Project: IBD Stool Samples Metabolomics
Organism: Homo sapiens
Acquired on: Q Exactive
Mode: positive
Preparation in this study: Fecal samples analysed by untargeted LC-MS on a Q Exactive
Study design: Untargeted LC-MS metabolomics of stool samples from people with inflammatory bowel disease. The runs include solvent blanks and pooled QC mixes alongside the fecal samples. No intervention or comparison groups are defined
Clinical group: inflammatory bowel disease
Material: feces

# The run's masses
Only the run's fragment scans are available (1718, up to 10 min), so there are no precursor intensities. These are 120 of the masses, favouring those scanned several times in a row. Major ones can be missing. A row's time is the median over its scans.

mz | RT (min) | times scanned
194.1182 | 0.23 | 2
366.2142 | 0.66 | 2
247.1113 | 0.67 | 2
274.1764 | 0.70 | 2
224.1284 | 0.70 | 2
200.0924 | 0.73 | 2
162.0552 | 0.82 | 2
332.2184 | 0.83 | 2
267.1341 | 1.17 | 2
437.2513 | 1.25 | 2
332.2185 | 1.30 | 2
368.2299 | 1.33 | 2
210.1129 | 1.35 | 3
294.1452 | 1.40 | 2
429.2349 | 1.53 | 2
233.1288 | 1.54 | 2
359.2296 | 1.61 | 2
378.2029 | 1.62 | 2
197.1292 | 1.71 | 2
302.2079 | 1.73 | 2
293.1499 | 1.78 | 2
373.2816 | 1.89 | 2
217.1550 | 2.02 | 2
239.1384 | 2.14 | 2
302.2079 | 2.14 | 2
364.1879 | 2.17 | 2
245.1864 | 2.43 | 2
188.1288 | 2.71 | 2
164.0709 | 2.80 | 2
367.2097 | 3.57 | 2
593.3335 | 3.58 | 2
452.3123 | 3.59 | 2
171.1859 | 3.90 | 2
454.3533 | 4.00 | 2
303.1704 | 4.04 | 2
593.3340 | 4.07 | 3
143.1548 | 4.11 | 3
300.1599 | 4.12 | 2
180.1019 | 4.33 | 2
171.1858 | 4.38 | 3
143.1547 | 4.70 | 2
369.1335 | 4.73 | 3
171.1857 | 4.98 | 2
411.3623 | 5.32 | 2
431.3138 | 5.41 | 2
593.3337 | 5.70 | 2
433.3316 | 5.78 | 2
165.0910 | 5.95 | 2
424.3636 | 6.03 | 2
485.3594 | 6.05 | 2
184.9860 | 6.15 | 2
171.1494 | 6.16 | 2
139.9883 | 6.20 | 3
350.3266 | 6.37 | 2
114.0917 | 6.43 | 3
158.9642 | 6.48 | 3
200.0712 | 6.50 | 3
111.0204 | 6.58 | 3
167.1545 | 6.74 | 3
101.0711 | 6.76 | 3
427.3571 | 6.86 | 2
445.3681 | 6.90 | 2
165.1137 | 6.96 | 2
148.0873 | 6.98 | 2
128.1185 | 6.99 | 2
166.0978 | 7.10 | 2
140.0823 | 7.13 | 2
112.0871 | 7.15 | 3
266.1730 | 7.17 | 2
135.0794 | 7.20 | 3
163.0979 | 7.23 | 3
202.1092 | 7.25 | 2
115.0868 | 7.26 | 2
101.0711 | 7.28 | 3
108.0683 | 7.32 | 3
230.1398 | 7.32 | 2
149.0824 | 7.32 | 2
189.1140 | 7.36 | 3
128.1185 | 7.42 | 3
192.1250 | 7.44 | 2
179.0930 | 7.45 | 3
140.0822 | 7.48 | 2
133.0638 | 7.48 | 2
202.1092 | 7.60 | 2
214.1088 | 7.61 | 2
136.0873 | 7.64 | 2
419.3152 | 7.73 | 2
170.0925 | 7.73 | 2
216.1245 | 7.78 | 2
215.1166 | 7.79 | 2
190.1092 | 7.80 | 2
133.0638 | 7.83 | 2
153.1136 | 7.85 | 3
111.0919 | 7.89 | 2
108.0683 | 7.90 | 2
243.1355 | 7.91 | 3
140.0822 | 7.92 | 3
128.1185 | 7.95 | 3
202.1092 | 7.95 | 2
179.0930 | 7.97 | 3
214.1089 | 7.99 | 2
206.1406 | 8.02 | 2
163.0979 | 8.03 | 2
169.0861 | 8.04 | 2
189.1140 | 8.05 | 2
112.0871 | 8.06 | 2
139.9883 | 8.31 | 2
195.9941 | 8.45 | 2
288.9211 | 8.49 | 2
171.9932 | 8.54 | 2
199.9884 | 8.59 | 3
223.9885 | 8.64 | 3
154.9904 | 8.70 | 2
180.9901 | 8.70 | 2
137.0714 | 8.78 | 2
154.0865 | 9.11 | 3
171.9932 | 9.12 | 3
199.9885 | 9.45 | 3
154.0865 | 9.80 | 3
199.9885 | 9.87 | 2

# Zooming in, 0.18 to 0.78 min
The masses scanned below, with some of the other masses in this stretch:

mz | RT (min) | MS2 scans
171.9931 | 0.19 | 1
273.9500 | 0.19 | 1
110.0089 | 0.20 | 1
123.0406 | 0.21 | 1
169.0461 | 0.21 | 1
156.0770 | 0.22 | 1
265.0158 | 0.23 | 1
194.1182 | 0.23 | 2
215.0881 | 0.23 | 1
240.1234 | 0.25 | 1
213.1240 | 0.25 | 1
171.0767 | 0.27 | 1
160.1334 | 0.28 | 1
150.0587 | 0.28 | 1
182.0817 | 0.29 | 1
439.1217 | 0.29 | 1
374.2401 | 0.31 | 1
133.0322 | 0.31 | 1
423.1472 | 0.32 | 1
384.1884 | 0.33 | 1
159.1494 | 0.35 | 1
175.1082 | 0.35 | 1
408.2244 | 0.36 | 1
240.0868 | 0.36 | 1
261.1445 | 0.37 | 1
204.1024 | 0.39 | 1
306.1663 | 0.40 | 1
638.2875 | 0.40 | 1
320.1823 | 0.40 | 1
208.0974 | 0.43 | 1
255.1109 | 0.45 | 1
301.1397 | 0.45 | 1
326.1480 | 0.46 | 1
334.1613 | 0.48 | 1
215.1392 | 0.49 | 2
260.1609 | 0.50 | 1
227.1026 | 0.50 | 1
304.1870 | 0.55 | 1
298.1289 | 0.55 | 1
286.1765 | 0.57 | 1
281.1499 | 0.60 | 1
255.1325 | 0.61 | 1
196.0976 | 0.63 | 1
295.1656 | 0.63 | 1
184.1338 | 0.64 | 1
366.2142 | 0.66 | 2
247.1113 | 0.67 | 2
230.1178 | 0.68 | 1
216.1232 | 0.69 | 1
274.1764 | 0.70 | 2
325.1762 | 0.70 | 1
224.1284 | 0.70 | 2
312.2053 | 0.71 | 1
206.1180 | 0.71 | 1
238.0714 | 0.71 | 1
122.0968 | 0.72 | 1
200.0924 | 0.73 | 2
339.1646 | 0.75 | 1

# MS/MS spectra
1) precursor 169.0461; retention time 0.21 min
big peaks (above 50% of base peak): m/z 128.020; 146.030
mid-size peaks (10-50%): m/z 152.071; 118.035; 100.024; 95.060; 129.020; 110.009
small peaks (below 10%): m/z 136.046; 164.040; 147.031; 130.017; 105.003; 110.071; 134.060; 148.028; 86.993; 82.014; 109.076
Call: Probably not a sample metabolite as such: magnesium adduct ion, MgC5H9N2O3+. A better scan would help confirm this.

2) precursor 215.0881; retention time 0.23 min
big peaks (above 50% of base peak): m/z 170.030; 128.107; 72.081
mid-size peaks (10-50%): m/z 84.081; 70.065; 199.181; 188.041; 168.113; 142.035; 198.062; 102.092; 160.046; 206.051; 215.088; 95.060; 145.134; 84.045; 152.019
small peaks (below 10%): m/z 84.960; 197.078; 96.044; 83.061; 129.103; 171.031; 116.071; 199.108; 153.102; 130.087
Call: Mass differences fit NH3 to 198.062, C2H7N to 170.030.

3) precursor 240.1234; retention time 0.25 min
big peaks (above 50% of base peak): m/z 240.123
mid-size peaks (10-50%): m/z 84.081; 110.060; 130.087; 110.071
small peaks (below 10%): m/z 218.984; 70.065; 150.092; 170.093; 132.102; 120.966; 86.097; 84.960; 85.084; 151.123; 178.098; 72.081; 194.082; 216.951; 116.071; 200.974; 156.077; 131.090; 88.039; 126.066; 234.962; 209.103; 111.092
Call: Best ion formula, uncertain: C12H18NO4+.
Peak formulas, by exact mass: m/z 240.123 C12H18NO4+ precursor | m/z 194.082 C10H12NO3+ loss of C2H6O | m/z 150.092 C9H12NO+ loss of C3H6O3 | m/z 132.102 C6H14NO2+ loss of C6H4O2 | m/z 130.087 C6H12NO2+ loss of C6H6O2 | m/z 116.071 C5H10NO2+ loss of C7H8O2 | m/z 110.060 C6H8NO+ loss of C6H10O3 | m/z 88.039 C3H6NO2+ loss of C9H12O2 | m/z 86.097 C5H12N+ loss of C7H6O4 | m/z 84.081 C5H10N+ loss of C7H8O4 | m/z 72.081 C4H10N+ loss of C8H8O4 | m/z 70.065 C4H8N+ loss of C8H10O4

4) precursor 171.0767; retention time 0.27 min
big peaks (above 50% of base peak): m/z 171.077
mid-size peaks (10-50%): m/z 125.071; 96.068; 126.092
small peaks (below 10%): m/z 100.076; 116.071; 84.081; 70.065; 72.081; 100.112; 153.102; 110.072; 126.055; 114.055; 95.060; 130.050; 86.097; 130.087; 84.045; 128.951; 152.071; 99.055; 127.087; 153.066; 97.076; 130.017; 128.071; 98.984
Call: Tentatively 1-methyl-5-imidazolelactic acid, Cn1cncc1CC(O)C(=O)O (C7H10N2O3, [M+H]+).
Peak formulas, by exact mass: m/z 171.077 C7H11N2O3+ precursor | m/z 153.066 C7H9N2O2+ loss of H2O | m/z 130.050 C5H8NO3+ loss of C2H3N | m/z 127.087 C6H11N2O+ loss of CO2 | m/z 126.055 C6H8NO2+ loss of CH3NO | m/z 125.071 C6H9N2O+ loss of CH2O2 | m/z 116.071 C5H10NO2+ loss of C2HNO | m/z 114.055 C5H8NO2+ loss of C2H3NO | m/z 100.076 C5H10NO+ loss of C2HNO2 | m/z 99.055 C4H7N2O+ loss of C3H4O2 | m/z 97.076 C5H9N2+ loss of C2H2O3 | m/z 95.060 C5H7N2+ loss of C2H4O3 | m/z 84.081 C5H10N+ loss of C2HNO3 | m/z 84.045 C4H6NO+ loss of C3H5NO2 | m/z 72.081 C4H10N+ loss of C3HNO3 | m/z 70.065 C4H8N+ loss of C3H3NO3
Structure candidates for C7H10N2O3 [M+H]+, most likely first: 1-methyl-5-imidazolelactic acid, Cn1cncc1CC(O)C(=O)O 61% | none of these 39%

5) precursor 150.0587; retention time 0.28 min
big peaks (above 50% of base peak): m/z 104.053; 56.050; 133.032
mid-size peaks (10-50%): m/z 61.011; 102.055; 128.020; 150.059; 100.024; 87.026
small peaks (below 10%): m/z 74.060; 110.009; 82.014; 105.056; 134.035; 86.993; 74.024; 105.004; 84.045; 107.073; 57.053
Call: [M+H]+, C5H11NO2S, CSCCC(N)C(=O)O, Methionine [level 2]. (Carboxylic acids and derivatives).
Peak formulas, by exact mass: m/z 150.059 C5H12NO2S+ precursor | m/z 133.032 C5H9O2S+ loss of NH3 | m/z 104.053 C4H10NS+ loss of CH2O2 | m/z 102.055 C4H8NO2+ loss of CH4S | m/z 87.026 C4H7S+ loss of CH5NO2 | m/z 84.045 C4H6NO+ | m/z 74.060 C3H8NO+ loss of C2H4OS | m/z 74.024 C2H4NO2+ loss of C3H8S | m/z 61.011 C2H5S+ loss of C3H7NO2 | m/z 56.050 C3H6N+ loss of C2H6O2S

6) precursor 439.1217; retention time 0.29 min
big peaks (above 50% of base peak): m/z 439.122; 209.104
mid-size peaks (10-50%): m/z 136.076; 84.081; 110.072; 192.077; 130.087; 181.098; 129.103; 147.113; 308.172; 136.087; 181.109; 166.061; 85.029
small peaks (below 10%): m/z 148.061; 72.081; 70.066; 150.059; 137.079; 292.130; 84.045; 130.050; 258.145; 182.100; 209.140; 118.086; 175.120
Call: Tentative formulas, best first: C16H19N6O9+ 0.57. Top candidate: [M+H]+ of C16H18N6O9. Assuming C16H19N6O9+: fragment formulas: 292.130 C14H18N3O4+, 209.104 C9H13N4O2+, 192.077 C9H10N3O2+, 181.109 C8H13N4O+, 181.098 C9H13N2O2+, 166.061 C7H8N3O2+, 148.061 C5H10NO4+, 136.087 C7H10N3+, 136.076 C8H10NO+, 130.087 C6H12NO2+, 130.050 C5H8NO3+, 129.103 C6H13N2O+, 118.086 C5H12NO2+, 110.072 C5H8N3+, 85.029 C4H5O2+, 84.081 C5H10N+, 84.045 C4H6NO+, 72.081 C4H10N+, 70.066 C4H8N+.

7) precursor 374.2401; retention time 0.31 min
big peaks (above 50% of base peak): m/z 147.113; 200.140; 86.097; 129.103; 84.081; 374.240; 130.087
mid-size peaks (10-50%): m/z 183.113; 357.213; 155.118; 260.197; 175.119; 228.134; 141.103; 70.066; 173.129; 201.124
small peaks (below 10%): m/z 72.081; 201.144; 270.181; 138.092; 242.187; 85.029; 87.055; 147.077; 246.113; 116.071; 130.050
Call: [M+H]+ of C16H31N5O5; a weak lead is asparagylleucyllysine, CC(C)CC(NC(=O)C(N)CC(N)=O)C(=O)NC(CCCCN)C(=O)O or something close to it. Likely class: Polypeptides.
Peak formulas, by exact mass: m/z 374.240 C16H32N5O5+ precursor | m/z 357.213 C16H29N4O5+ loss of NH3 | m/z 270.181 C13H24N3O3+ loss of C3H8N2O2 | m/z 260.197 C12H26N3O3+ loss of C4H6N2O2 | m/z 242.187 C12H24N3O2+ loss of C4H8N2O3 | m/z 228.134 C10H18N3O3+ loss of C6H14N2O2 | m/z 201.124 C9H17N2O3+ loss of C7H15N3O2 | m/z 200.140 C9H18N3O2+ loss of C7H14N2O3 | m/z 183.113 C9H15N2O2+ loss of C7H17N3O3 | m/z 175.119 C6H15N4O2+ loss of C10H17NO3 | m/z 173.129 C8H17N2O2+ | m/z 155.118 C8H15N2O+ | m/z 147.113 C6H15N2O2+ | m/z 147.077 C5H11N2O3+ | m/z 141.103 C7H13N2O+ | m/z 138.092 C8H12NO+ | m/z 130.087 C6H12NO2+ | m/z 130.050 C5H8NO3+ | m/z 129.103 C6H13N2O+ | m/z 116.071 C5H10NO2+ | m/z 87.055 C3H7N2O+ | m/z 86.097 C5H12N+ | m/z 85.029 C4H5O2+ | m/z 84.081 C5H10N+ | m/z 72.081 C4H10N+ | m/z 70.066 C4H8N+
Structure candidates for C16H31N5O5 [M+H]+, most likely first: asparagylleucyllysine, CC(C)CC(NC(=O)C(N)CC(N)=O)C(=O)NC(CCCCN)C(=O)O 21% | asparagylisoleucyllysine, CCC(C)C(NC(=O)C(N)CC(N)=O)C(=O)NC(CCCCN)C(=O)O 7% | none of these 72%

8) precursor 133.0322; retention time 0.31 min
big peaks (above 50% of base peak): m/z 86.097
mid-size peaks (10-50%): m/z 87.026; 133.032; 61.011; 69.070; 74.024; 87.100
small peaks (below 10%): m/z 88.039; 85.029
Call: Elutes with scan 5, and the two masses fit one molecule, C5H11NO2S, as [M+H]+ there and [M+H-NH3]+ here. From this scan alone: Mass differences fit CH2O2 to 87.026. Small ions: 69.070 C5H9+.

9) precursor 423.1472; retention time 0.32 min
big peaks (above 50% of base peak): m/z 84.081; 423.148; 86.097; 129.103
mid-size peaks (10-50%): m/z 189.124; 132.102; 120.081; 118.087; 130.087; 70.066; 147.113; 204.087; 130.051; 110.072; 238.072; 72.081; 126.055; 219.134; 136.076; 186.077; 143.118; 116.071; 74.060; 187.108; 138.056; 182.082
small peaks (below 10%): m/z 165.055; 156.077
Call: Small ions: 156.077 C6H10N3O2+, 147.113 C6H15N2O2+, 143.118 C7H15N2O+, 138.056 C7H8NO2+, 136.076 C8H10NO+, 132.102 C6H14NO2+, 130.087 C6H12NO2+, 130.051 C5H8NO3+, 129.103 C6H13N2O+, 126.055 C6H8NO2+, 120.081 C8H10N+, 118.087 C5H12NO2+, 116.071 C5H10NO2+, 110.072 C5H8N3+, 86.097 C5H12N+, 84.081 C5H10N+, 74.060 C3H8NO+, 72.081 C4H10N+, 70.066 C4H8N+. Possible markers: 120.081 (phenylalanine immonium), 110.072 (histidine immonium), 86.097 (leucine or isoleucine immonium). Tentative formulas, best first: C13H23N6O10+ 0.16.

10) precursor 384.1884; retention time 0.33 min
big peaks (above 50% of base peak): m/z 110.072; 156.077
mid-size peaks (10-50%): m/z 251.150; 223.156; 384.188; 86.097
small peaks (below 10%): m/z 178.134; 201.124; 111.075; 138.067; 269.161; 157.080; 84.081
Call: [M+H]+ of C16H25N5O6; a weak lead is CC(C)CC(NC(=O)C(N)Cc1cnc[nH]1)C(=O)NC(CC(=O)O)C(=O)O or something close to it. Likely class: Polypeptides.
Peak formulas, by exact mass: m/z 384.188 C16H26N5O6+ precursor | m/z 251.150 C12H19N4O2+ loss of C4H7NO4 | m/z 223.156 C11H19N4O+ loss of C5H7NO5 | m/z 201.124 C9H17N2O3+ loss of C7H9N3O3 | m/z 178.134 C10H16N3+ | m/z 156.077 C6H10N3O2+ | m/z 138.067 C6H8N3O+ | m/z 110.072 C5H8N3+ | m/z 86.097 C5H12N+
Structure candidates for C16H25N5O6 [M+H]+, most likely first: CC(C)CC(NC(=O)C(N)Cc1cnc[nH]1)C(=O)NC(CC(=O)O)C(=O)O 11% | CCC(C)C(NC(=O)C(N)Cc1cnc[nH]1)C(=O)NC(CC(=O)O)C(=O)O 6% | none of these 83%

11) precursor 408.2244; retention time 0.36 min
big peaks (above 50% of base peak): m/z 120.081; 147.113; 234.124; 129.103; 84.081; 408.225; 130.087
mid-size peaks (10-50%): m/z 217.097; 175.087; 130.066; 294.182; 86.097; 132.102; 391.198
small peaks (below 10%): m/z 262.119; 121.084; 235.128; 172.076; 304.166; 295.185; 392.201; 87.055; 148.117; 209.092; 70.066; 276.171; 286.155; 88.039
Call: [M+H]+ of C19H29N5O5; a weak lead is asparagylphenylalanyllysine, NCCCCC(NC(=O)C(Cc1ccccc1)NC(=O)C(N)CC(N)=O)C(=O)O or something close to it. Likely class: Polypeptides.
Peak formulas, by exact mass: m/z 408.225 C19H30N5O5+ precursor | m/z 391.198 C19H27N4O5+ loss of NH3 | m/z 304.166 C16H22N3O3+ loss of C3H8N2O2 | m/z 294.182 C15H24N3O3+ loss of C4H6N2O2 | m/z 262.119 C13H16N3O3+ loss of C6H14N2O2 | m/z 234.124 C12H16N3O2+ loss of C7H14N2O3 | m/z 217.097 C12H13N2O2+ loss of C7H17N3O3 | m/z 175.087 C10H11N2O+ | m/z 172.076 C11H10NO+ | m/z 147.113 C6H15N2O2+ | m/z 132.102 C6H14NO2+ | m/z 130.087 C6H12NO2+ | m/z 130.066 C9H8N+ | m/z 129.103 C6H13N2O+ | m/z 120.081 C8H10N+ | m/z 87.055 C3H7N2O+ | m/z 86.097 C5H12N+ | m/z 84.081 C5H10N+

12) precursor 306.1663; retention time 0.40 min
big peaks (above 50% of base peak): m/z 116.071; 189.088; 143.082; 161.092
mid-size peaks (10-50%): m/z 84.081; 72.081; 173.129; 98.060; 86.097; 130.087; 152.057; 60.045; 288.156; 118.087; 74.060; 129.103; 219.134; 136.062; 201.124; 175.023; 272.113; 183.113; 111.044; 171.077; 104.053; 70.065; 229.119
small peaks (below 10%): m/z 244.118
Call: [M+H]+ of C12H23N3O6; a weak lead is Ser-Thr-Val, CC(C)C(NC(=O)C(NC(=O)C(N)CO)C(C)O)C(=O)O or something close to it.
Peak formulas, by exact mass: m/z 288.156 C12H22N3O5+ loss of H2O | m/z 244.118 C11H18NO5+ loss of CH6N2O | m/z 229.119 C10H17N2O4+ loss of C2H7NO2 | m/z 219.134 C9H19N2O4+ loss of C3H5NO2 | m/z 201.124 C9H17N2O3+ loss of C3H7NO3 | m/z 189.088 C7H13N2O4+ loss of C5H11NO2 | m/z 183.113 C9H15N2O2+ loss of C3H9NO4 | m/z 173.129 C8H17N2O2+ loss of C4H7NO4 | m/z 171.077 C7H11N2O3+ loss of C5H13NO3 | m/z 161.092 C6H13N2O3+ loss of C6H11NO3 | m/z 143.082 C6H11N2O2+ loss of C6H13NO4 | m/z 130.087 C6H12NO2+ loss of C6H12N2O4 | m/z 129.103 C6H13N2O+ loss of C6H11NO5 | m/z 118.087 C5H12NO2+ loss of C7H12N2O4 | m/z 116.071 C5H10NO2+ loss of C7H14N2O4 | m/z 111.044 C6H7O2+ loss of C6H17N3O4 | m/z 98.060 C5H8NO+ | m/z 86.097 C5H12N+ | m/z 84.081 C5H10N+ | m/z 74.060 C3H8NO+ | m/z 72.081 C4H10N+ | m/z 70.065 C4H8N+ | m/z 60.045 C2H6NO+
Structure candidates for C12H23N3O6 [M+H]+, most likely first: Ser-Thr-Val, CC(C)C(NC(=O)C(NC(=O)C(N)CO)C(C)O)C(=O)O 36% | none of these 64%

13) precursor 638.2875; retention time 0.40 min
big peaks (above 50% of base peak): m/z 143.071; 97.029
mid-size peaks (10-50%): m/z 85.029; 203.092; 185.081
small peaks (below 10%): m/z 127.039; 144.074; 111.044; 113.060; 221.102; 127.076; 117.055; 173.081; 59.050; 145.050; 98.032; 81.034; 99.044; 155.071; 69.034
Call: Ion C24H48NO18+, likely [M+NH4]+ of C24H44O18; structure open. Likely class: Organooxygen compounds.
Peak formulas, by exact mass: m/z 221.102 C9H17O6+ | m/z 203.092 C9H15O5+ | m/z 185.081 C9H13O4+ | m/z 173.081 C8H13O4+ | m/z 145.050 C6H9O4+ | m/z 143.071 C7H11O3+ | m/z 127.076 C7H11O2+ | m/z 127.039 C6H7O3+ | m/z 117.055 C5H9O3+ | m/z 113.060 C6H9O2+ | m/z 111.044 C6H7O2+ | m/z 97.029 C5H5O2+ | m/z 85.029 C4H5O2+ | m/z 59.050 C3H7O+

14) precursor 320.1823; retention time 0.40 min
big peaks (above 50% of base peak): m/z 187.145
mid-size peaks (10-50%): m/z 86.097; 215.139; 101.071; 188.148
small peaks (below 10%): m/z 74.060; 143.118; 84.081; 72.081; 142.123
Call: Ion C13H26N3O6+, likely [M+H]+ of C13H25N3O6; structure open. Likely class: Polypeptides.
Peak formulas, by exact mass: m/z 215.139 C10H19N2O3+ loss of C3H7NO3 | m/z 187.145 C9H19N2O2+ loss of C4H7NO4 | m/z 143.118 C7H15N2O+ loss of C6H11NO5 | m/z 101.071 C4H9N2O+ | m/z 86.097 C5H12N+ | m/z 84.081 C5H10N+ | m/z 74.060 C3H8NO+
Structure candidates for C13H25N3O6 [M+H]+, most likely first: Thr-Leu-Ser, CC(C)CC(NC(=O)C(N)C(C)O)C(=O)NC(CO)C(=O)O 6% | Thr-Ile-Ser, CCC(C)C(NC(=O)C(N)C(C)O)C(=O)NC(CO)C(=O)O 4% | none of these 90%

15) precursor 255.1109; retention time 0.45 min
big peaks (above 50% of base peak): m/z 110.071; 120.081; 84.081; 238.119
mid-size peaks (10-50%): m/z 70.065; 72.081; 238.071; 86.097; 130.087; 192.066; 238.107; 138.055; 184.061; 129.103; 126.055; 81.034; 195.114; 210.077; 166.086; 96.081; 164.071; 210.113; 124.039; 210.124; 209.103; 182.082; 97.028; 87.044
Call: Ion C10H20KN2O3+, likely [M+K]+ of C10H20N2O3; structure open. This ion alone may not settle the call.
Peak formulas, by exact mass: m/z 166.086 C9H12NO2+ | m/z 138.055 C7H8NO2+ | m/z 130.087 C6H12NO2+ loss of C4H8KNO | m/z 129.103 C6H13N2O+ loss of C4H7KO2 | m/z 126.055 C6H8NO2+ | m/z 124.039 C6H6NO2+ | m/z 120.081 C8H10N+ | m/z 97.028 C5H5O2+ | m/z 96.081 C6H10N+ loss of C4H10KNO3 | m/z 87.044 C4H7O2+ loss of C6H13KN2O | m/z 86.097 C5H12N+ loss of C5H8KNO3 | m/z 84.081 C5H10N+ loss of C5H10KNO3 | m/z 81.034 C5H5O+ | m/z 72.081 C4H10N+ loss of C6H10KNO3 | m/z 70.065 C4H8N+ loss of C6H12KNO3

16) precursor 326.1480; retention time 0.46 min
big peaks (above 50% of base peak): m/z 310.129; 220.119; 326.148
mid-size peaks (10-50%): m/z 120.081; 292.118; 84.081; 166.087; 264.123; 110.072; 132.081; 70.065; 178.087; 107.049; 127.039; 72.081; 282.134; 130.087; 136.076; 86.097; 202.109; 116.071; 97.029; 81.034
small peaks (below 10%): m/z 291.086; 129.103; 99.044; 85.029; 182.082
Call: Ion C13H25KN3O4+, likely [M+K]+ of C13H25N3O4; structure open. This ion alone may not settle the call.
Peak formulas, by exact mass: m/z 326.148 C13H25KN3O4+ precursor | m/z 292.118 C13H21KN2O3+• | m/z 182.082 C9H12NO3+ | m/z 178.087 C10H12NO2+ | m/z 166.087 C9H12NO2+ | m/z 136.076 C8H10NO+ | m/z 132.081 C9H10N+ | m/z 130.087 C6H12NO2+ loss of C7H13KN2O2 | m/z 129.103 C6H13N2O+ loss of C7H12KNO3 | m/z 127.039 C6H7O3+ loss of C7H18KN3O | m/z 120.081 C8H10N+ | m/z 116.071 C5H10NO2+ | m/z 110.072 C5H8N3+ | m/z 107.049 C7H7O+ | m/z 99.044 C5H7O2+ | m/z 97.029 C5H5O2+ | m/z 86.097 C5H12N+ | m/z 85.029 C4H5O2+ | m/z 84.081 C5H10N+ | m/z 81.034 C5H5O+ | m/z 72.081 C4H10N+ | m/z 70.065 C4H8N+

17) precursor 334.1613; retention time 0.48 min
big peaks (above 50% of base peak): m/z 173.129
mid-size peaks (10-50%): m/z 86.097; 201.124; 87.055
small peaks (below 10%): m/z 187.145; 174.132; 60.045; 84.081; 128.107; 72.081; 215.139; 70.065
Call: Ion C13H24N3O7+, likely [M+H]+ of C13H23N3O7; structure open. Likely class: Polypeptides.
Peak formulas, by exact mass: m/z 201.124 C9H17N2O3+ loss of C4H7NO4 | m/z 187.145 C9H19N2O2+ loss of C4H5NO5 | m/z 173.129 C8H17N2O2+ loss of C5H7NO5 | m/z 128.107 C7H14NO+ | m/z 87.055 C3H7N2O+ | m/z 86.097 C5H12N+ | m/z 84.081 C5H10N+ | m/z 60.045 C2H6NO+
Structure candidates for C13H23N3O7 [M+H]+, most likely first: Ser-Leu-Asp, CC(C)CC(NC(=O)C(N)CO)C(=O)NC(CC(=O)O)C(=O)O 11% | Ser-Ile-Asp, CCC(C)C(NC(=O)C(N)CO)C(=O)NC(CC(=O)O)C(=O)O 3% | none of these 86%

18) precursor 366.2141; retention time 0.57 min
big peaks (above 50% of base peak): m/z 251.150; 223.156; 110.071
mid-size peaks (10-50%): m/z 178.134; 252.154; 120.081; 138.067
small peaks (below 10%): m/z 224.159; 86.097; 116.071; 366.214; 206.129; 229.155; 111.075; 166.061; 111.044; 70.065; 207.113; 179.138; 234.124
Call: [M+H]+ of C17H27N5O4; a weak lead is CC(C)CC(NC(=O)C(N)Cc1cnc[nH]1)C(=O)N1CCCC1C(=O)O or something close to it. Likely class: Carboxylic acids and derivatives.
Peak formulas, by exact mass: m/z 366.214 C17H28N5O4+ precursor | m/z 251.150 C12H19N4O2+ loss of C5H9NO2 | m/z 229.155 C11H21N2O3+ loss of C6H7N3O | m/z 223.156 C11H19N4O+ loss of C6H9NO3 | m/z 206.129 C11H16N3O+ loss of C6H12N2O3 | m/z 178.134 C10H16N3+ loss of C7H12N2O4 | m/z 138.067 C6H8N3O+ | m/z 120.081 C8H10N+ | m/z 116.071 C5H10NO2+ | m/z 110.071 C5H8N3+ | m/z 86.097 C5H12N+
Structure candidates for C17H27N5O4 [M+H]+, most likely first: CC(C)CC(NC(=O)C(N)Cc1cnc[nH]1)C(=O)N1CCCC1C(=O)O 38% | CCC(C)C(NC(=O)C(N)Cc1cnc[nH]1)C(=O)N1CCCC1C(=O)O 16% | none of these 46%

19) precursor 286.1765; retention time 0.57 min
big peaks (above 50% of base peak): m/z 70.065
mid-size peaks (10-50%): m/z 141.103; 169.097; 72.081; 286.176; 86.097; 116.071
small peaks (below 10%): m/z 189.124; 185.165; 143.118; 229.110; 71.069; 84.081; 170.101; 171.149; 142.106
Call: [M+H]+ of C13H23N3O4; a weak lead is Ala-Pro-Val, CC(N)C(=O)N1CCCC1C(=O)NC(C(=O)O)C(C)C or something close to it.
Peak formulas, by exact mass: m/z 286.176 C13H24N3O4+ precursor | m/z 189.124 C8H17N2O3+ loss of C5H7NO | m/z 185.165 C10H21N2O+ loss of C3H3NO3 | m/z 169.097 C8H13N2O2+ loss of C5H11NO2 | m/z 143.118 C7H15N2O+ loss of C6H9NO3 | m/z 141.103 C7H13N2O+ loss of C6H11NO3 | m/z 116.071 C5H10NO2+ loss of C8H14N2O2 | m/z 86.097 C5H12N+ | m/z 84.081 C5H10N+ | m/z 72.081 C4H10N+ | m/z 70.065 C4H8N+

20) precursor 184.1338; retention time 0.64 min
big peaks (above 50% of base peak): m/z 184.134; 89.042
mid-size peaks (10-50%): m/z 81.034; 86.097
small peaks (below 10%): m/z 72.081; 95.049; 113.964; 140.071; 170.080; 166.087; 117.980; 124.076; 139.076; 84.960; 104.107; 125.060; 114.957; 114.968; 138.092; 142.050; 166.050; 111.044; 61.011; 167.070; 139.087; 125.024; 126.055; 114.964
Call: Best ion formula, uncertain: C10H18NO2+. Possibly formed in the source.

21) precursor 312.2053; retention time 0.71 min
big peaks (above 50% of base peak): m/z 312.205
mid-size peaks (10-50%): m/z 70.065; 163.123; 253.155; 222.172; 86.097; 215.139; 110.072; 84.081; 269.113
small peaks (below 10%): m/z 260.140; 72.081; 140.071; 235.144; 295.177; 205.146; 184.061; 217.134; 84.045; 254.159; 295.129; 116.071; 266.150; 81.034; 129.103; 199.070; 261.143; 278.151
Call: Small ions: 163.123 C10H15N2+, 129.103 C6H13N2O+, 110.072 C5H8N3+, 86.097 C5H12N+, 84.081 C5H10N+, 84.045 C4H6NO+, 81.034 C5H5O+, 72.081 C4H10N+, 70.065 C4H8N+. Possible markers: 110.072 (histidine immonium), 86.097 (leucine or isoleucine immonium), 84.081 (lysine or pipecolate immonium).

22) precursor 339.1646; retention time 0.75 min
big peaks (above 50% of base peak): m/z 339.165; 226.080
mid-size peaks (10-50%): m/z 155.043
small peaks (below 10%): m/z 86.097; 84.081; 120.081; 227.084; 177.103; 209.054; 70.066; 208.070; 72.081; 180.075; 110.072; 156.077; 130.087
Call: Ion C13H24N4NaO5+, likely [M+Na]+ of C13H24N4O5; structure open.
Peak formulas, by exact mass: m/z 339.165 C13H24N4NaO5+ precursor | m/z 226.080 C7H13N3NaO4+ loss of C6H11NO | m/z 209.054 C7H10N2NaO4+ loss of C6H14N2O | m/z 208.070 C7H11N3NaO3+ loss of C6H13NO2 | m/z 180.075 C6H11N3NaO2+ loss of C7H13NO3 | m/z 177.103 C10H13N2O+ | m/z 155.043 C4H8N2NaO3+ loss of C9H16N2O2 | m/z 120.081 C8H10N+ | m/z 110.072 C5H8N3+ | m/z 86.097 C5H12N+ | m/z 84.081 C5H10N+ | m/z 72.081 C4H10N+ | m/z 70.066 C4H8N+

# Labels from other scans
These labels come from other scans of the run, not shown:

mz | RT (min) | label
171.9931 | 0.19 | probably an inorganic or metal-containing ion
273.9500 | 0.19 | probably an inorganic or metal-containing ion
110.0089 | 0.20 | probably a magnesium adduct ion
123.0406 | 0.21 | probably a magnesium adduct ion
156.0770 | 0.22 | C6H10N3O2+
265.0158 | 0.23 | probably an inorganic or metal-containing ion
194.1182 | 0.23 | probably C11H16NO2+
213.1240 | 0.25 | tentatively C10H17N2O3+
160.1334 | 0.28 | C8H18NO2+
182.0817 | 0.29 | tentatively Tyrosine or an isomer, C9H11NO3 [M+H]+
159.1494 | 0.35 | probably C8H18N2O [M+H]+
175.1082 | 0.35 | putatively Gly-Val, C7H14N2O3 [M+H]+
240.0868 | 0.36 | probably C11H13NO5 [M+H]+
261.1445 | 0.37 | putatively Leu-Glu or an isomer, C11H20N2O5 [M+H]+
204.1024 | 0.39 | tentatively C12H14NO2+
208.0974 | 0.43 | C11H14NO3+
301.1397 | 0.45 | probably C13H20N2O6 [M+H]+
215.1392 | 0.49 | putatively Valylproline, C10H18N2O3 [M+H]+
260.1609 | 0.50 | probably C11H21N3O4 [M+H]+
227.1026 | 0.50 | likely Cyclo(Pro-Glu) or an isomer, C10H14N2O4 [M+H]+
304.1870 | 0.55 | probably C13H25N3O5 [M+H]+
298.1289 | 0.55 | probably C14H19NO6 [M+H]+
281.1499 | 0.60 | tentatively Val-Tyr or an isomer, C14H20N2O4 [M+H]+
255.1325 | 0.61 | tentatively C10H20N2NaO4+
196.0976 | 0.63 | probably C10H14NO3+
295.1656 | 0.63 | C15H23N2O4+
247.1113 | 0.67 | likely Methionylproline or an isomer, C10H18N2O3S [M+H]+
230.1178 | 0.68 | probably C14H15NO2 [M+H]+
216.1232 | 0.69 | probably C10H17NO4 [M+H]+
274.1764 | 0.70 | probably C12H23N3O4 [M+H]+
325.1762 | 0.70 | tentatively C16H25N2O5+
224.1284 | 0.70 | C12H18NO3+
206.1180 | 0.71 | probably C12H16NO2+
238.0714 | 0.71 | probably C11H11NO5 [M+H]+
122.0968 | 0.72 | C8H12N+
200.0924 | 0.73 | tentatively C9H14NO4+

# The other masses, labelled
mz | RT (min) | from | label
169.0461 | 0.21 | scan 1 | probably a magnesium adduct ion
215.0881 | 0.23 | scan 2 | no label
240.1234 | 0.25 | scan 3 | tentatively C12H18NO4+
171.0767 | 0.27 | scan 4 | tentatively 1-methyl-5-imidazolelactic acid, C7H10N2O3 [M+H]+
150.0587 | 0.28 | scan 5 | putatively Methionine, C5H11NO2S [M+H]+
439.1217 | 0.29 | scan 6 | no label
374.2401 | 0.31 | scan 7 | tentatively asparagylleucyllysine or an isomer, C16H31N5O5 [M+H]+
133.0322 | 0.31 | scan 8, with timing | probably [M+H-NH3]+ of the molecule that gives 150.0587 (putatively Methionine)
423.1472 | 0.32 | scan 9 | no label
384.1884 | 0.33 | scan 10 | tentatively CC(C)CC(NC(=O)C(N)Cc1cnc[nH]1)C(=O)NC(CC(=O)O)C(=O)O or an isomer, C16H25N5O6 [M+H]+
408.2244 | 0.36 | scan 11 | tentatively asparagylphenylalanyllysine or an isomer, C19H29N5O5 [M+H]+
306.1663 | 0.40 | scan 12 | tentatively Ser-Thr-Val or an isomer, C12H23N3O6 [M+H]+
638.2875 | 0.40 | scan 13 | probably C24H44O18 [M+NH4]+
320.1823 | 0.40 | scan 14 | probably C13H25N3O6 [M+H]+
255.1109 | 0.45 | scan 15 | probably C10H20N2O3 [M+K]+
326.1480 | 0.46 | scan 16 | probably C13H25N3O4 [M+K]+
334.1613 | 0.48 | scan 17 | probably C13H23N3O7 [M+H]+
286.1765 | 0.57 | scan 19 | tentatively Ala-Pro-Val or an isomer, C13H23N3O4 [M+H]+
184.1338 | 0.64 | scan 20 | tentatively C10H18NO2+
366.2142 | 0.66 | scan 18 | tentatively CC(C)CC(NC(=O)C(N)Cc1cnc[nH]1)C(=O)N1CCCC1C(=O)O or an isomer, C17H27N5O4 [M+H]+
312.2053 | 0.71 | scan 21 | no label
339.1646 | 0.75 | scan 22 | probably C13H24N4O5 [M+Na]+

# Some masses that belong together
- At 0.28 min, 2 masses probably come from one molecule, putatively Methionine (C5H11NO2S): 150.0587 [M+H]+ and 133.0322 [M+H-NH3]+.